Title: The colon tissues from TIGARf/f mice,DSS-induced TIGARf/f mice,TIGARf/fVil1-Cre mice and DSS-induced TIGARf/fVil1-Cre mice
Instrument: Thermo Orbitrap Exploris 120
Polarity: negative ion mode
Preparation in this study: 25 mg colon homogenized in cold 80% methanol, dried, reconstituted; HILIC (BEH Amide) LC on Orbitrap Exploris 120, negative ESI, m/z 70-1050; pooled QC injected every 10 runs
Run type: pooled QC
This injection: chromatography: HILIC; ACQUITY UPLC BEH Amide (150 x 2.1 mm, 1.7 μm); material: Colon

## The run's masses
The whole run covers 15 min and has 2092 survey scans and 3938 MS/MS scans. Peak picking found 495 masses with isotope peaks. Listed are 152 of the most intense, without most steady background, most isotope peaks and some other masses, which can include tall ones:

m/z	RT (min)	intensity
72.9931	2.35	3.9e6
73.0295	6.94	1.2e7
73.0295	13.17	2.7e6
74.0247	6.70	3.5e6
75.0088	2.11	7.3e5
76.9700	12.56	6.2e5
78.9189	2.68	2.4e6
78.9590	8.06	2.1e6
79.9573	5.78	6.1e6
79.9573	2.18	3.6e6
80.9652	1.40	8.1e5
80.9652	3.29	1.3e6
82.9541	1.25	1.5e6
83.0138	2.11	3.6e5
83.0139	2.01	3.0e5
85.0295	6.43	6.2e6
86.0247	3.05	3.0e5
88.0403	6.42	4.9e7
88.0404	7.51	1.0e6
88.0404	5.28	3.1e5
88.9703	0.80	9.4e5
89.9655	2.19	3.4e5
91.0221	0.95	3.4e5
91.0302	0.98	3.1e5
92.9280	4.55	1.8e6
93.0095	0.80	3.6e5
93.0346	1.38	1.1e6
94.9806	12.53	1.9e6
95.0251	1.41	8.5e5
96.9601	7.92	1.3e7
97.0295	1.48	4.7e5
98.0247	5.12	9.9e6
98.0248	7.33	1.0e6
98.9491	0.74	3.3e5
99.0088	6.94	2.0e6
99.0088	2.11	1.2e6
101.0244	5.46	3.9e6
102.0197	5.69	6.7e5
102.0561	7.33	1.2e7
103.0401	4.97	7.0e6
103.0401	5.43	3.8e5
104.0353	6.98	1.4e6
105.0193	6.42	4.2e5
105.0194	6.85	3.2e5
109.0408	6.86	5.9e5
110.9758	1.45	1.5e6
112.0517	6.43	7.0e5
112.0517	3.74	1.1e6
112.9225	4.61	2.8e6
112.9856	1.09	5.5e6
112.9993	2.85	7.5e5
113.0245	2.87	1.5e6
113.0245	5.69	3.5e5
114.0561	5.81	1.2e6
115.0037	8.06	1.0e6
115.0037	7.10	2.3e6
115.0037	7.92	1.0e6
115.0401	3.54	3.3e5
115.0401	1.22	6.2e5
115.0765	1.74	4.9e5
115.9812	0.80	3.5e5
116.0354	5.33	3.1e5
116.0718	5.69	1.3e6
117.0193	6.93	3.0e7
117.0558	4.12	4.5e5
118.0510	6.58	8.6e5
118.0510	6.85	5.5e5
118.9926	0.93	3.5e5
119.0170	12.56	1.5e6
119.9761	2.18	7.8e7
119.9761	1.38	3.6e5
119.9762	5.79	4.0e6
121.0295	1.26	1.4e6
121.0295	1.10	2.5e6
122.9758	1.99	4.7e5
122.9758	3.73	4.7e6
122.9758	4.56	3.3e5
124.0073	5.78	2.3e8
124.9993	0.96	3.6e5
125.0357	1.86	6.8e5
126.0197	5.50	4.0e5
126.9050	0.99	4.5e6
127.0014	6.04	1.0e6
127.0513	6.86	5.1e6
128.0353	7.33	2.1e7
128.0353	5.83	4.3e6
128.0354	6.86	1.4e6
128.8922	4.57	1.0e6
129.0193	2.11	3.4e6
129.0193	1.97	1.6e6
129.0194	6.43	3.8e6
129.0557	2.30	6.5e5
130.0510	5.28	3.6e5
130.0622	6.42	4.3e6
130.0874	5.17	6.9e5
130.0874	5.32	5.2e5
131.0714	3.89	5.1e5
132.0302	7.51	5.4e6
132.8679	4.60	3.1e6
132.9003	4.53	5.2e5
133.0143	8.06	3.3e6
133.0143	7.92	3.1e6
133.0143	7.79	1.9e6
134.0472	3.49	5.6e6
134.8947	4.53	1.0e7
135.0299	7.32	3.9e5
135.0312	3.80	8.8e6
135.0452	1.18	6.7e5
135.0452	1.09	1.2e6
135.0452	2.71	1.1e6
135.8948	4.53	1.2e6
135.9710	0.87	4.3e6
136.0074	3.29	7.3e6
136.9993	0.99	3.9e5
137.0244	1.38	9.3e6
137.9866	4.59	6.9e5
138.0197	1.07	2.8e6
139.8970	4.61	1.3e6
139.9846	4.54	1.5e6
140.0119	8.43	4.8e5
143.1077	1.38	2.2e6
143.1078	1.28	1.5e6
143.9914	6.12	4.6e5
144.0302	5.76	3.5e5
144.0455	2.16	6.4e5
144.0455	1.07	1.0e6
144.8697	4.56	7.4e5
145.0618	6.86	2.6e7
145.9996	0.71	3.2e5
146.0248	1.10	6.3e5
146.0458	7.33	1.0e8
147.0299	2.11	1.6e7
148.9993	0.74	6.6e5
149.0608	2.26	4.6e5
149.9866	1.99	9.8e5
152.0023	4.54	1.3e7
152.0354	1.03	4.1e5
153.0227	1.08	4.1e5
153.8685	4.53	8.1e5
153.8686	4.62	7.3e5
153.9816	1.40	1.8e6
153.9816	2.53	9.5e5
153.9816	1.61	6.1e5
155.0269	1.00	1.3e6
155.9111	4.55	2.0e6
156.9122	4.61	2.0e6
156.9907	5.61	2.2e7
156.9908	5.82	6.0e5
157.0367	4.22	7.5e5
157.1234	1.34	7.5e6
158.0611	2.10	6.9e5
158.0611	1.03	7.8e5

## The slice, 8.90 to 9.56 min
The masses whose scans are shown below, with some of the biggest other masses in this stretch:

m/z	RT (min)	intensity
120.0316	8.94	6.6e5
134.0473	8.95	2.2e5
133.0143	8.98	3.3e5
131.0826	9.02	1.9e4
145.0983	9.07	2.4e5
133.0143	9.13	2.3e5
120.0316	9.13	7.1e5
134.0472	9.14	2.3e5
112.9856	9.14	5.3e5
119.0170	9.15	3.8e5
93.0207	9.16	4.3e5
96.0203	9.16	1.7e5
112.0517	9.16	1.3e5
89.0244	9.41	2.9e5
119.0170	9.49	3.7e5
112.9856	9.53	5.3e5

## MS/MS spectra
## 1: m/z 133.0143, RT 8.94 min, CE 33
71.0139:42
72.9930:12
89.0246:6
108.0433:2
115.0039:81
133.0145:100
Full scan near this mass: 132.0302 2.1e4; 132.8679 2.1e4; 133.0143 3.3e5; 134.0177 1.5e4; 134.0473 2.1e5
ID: Peaks explained: 115.0039 C4H3O4-, 71.0139 C3H3O2-. Composition C4H5O5-; not identified further. (p = 1.00) Class: Hydroxy acids and derivatives.

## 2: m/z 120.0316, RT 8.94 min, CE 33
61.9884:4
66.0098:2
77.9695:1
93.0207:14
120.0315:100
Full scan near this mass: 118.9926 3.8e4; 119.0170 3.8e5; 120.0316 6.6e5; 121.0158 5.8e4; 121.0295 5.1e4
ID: Composition C4H2N5-; not identified further. (p = 1.00)

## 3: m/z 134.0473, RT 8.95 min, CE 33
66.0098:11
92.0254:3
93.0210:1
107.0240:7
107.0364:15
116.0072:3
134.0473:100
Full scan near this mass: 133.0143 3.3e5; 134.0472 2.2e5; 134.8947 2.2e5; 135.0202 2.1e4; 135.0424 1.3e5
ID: Fragment formulas: 107.0364 C4H3N4-, 92.0254 C4H2N3-. Composition C5H4N5-; not identified further. (p = 1.00)

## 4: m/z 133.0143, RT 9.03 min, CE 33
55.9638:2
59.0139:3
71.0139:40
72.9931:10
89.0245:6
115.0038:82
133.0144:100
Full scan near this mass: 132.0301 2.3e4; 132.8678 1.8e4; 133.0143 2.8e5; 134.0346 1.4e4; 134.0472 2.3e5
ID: Fragment formulas: 115.0038 C4H3O4-, 72.9931 C2HO3-, 71.0139 C3H3O2-. Composition C4H5O5-; not identified further. (p = 1.00) Class: Hydroxy acids and derivatives.

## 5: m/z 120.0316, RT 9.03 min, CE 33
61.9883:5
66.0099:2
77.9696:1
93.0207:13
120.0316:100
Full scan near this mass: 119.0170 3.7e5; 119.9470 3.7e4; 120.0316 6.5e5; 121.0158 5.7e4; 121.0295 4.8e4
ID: Composition C4H2N5-; not identified further. (p = 1.00)

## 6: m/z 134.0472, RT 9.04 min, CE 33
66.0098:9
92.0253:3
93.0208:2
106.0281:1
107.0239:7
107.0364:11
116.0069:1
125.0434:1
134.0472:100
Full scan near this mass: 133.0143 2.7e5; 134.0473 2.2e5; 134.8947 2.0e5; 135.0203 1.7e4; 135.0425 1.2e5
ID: Composition C5H4N5-; not identified further. (p = 1.00)

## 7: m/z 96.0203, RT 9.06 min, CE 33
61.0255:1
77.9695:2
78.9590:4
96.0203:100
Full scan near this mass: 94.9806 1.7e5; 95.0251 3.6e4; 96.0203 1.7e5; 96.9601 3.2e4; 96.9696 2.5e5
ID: Composition C3H2N3O-; not identified further. This scan alone may not settle the call.

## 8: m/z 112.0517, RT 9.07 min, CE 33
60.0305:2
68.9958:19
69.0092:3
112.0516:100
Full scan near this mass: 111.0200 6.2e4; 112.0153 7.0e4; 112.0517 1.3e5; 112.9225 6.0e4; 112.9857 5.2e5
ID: Best ion formula, uncertain: C4H6N3O-. This scan alone may not settle the call.

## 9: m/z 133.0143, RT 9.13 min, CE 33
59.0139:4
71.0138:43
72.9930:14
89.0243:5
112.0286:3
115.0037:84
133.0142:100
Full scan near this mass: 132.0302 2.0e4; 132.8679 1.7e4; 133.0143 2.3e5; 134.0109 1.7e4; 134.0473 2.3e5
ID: Fragment formulas: 115.0037 C4H3O4-, 89.0243 C3H5O3-, 72.9930 C2HO3-, 71.0138 C3H3O2-, 59.0139 C2H3O2-. Composition C4H5O5-; not identified further. (p = 1.00) Class: Hydroxy acids and derivatives.

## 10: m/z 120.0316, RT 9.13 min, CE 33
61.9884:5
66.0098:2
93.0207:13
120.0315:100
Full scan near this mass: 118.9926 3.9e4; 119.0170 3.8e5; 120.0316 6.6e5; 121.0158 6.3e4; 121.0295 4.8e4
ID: Composition C4H2N5-; not identified further. (p = 1.00)

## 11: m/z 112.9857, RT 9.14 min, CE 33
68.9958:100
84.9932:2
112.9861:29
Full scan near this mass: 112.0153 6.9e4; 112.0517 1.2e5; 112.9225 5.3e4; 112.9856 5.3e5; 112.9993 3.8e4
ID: Mass differences fit CO2 to 68.9958. Tentatively Trifluoroacetic acid, O=C(O)C(F)(F)F (C2HF3O2, [M-H]-). (p = 0.57). Class: Carboxylic acids and derivatives.
Structure candidates for C2HF3O2 [M-H]-, most likely first:
  57% Trifluoroacetic acid, O=C(O)C(F)(F)F
  43% not listed

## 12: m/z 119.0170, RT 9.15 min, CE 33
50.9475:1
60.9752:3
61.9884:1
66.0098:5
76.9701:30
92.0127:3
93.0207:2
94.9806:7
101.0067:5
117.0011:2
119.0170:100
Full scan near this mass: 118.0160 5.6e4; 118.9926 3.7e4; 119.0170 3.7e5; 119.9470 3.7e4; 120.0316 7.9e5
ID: Likely inorganic or metal-containing ion. (p = 0.80)

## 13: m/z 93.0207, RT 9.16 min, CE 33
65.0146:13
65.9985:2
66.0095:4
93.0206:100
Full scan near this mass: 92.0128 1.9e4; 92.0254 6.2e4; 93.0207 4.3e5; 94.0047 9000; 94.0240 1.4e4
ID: Mass differences fit HCN to 66.0095. Likely formula C3H2N4 ([M-H]-, ion C3HN4-).

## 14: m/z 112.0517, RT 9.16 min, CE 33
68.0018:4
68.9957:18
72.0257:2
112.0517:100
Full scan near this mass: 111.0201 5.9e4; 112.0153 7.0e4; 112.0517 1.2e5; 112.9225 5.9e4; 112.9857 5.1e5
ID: Best ion formula, uncertain: C4H6N3O-. This scan alone may not settle the call.

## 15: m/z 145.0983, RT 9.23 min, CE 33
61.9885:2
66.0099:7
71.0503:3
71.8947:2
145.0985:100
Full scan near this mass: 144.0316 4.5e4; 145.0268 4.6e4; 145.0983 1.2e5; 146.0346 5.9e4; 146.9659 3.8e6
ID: Best ion formula, uncertain: C6H13N2O2-.

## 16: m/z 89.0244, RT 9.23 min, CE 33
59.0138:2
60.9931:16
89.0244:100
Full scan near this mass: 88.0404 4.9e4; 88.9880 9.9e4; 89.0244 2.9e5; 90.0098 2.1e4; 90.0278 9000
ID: Mass differences fit C2H4 to 60.9931, CH2O to 59.0138. Assigned ions: 60.9931 CHO3-, 59.0138 C2H3O2-. Likely Dihydroxyacetone, O=C(CO)CO or a close isomer (C3H6O3, [M-H]-). (p = 0.72).
Structure candidates for C3H6O3 [M-H]-, most likely first:
  34% Dihydroxyacetone, O=C(CO)CO
  15% Lactic acid, CC(O)C(=O)O
  7% 3-hydroxypropionic acid, O=C(O)CCO
  44% not listed

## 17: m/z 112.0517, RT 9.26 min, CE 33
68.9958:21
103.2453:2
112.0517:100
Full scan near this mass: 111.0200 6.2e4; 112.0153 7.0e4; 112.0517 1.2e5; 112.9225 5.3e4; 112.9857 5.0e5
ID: Composition C4H6N3O-; not identified further. This scan alone may not settle the call.

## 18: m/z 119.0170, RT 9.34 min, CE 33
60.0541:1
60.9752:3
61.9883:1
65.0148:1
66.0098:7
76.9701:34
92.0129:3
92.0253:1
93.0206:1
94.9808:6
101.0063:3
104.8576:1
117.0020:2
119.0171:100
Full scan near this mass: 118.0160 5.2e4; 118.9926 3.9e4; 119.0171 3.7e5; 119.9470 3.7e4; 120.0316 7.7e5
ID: Likely inorganic or metal-containing ion. (p = 0.80)

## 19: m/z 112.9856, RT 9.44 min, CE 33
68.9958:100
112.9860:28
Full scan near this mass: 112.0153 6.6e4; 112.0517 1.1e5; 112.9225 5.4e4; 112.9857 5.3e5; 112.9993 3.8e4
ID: Mass differences fit CO2 to 68.9958. Tentatively Trifluoroacetic acid, O=C(O)C(F)(F)F (C2HF3O2, [M-H]-). (p = 0.57). Class: Carboxylic acids and derivatives.
Structure candidates for C2HF3O2 [M-H]-, most likely first:
  57% Trifluoroacetic acid, O=C(O)C(F)(F)F
  43% not listed

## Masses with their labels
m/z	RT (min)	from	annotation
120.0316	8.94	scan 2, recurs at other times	C4H2N5- (perhaps background, or a peak's tail)
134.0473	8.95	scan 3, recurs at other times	C5H4N5- (perhaps background, or a peak's tail)
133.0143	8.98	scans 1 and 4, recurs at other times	C4H5O5- (perhaps background, or a peak's tail)
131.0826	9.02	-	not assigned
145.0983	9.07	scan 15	tentatively C6H13N2O2-
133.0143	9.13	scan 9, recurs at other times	C4H5O5- (perhaps background, or a peak's tail)
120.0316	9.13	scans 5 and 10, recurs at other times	C4H2N5- (perhaps background, or a peak's tail)
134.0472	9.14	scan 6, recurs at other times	C5H4N5- (perhaps background, or a peak's tail)
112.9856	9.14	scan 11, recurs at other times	tentatively Trifluoroacetic acid, C2HF3O2 [M-H]-, usually a lab contaminant (perhaps background, or a peak's tail)
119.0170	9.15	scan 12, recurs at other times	probably an inorganic or metal-containing ion (perhaps background, or a peak's tail)
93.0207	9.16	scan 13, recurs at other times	probably C3H2N4 [M-H]- (perhaps background, or a peak's tail)
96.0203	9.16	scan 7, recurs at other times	probably C3H2N3O- (perhaps background, or a peak's tail)
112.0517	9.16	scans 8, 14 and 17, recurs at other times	tentatively C4H6N3O- (perhaps background, or a peak's tail)
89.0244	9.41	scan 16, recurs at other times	likely Dihydroxyacetone or an isomer, C3H6O3 [M-H]- (perhaps background, or a peak's tail)
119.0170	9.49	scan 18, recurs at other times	probably an inorganic or metal-containing ion (perhaps background, or a peak's tail)
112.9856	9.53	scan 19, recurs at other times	tentatively Trifluoroacetic acid, C2HF3O2 [M-H]-, usually a lab contaminant (perhaps background, or a peak's tail)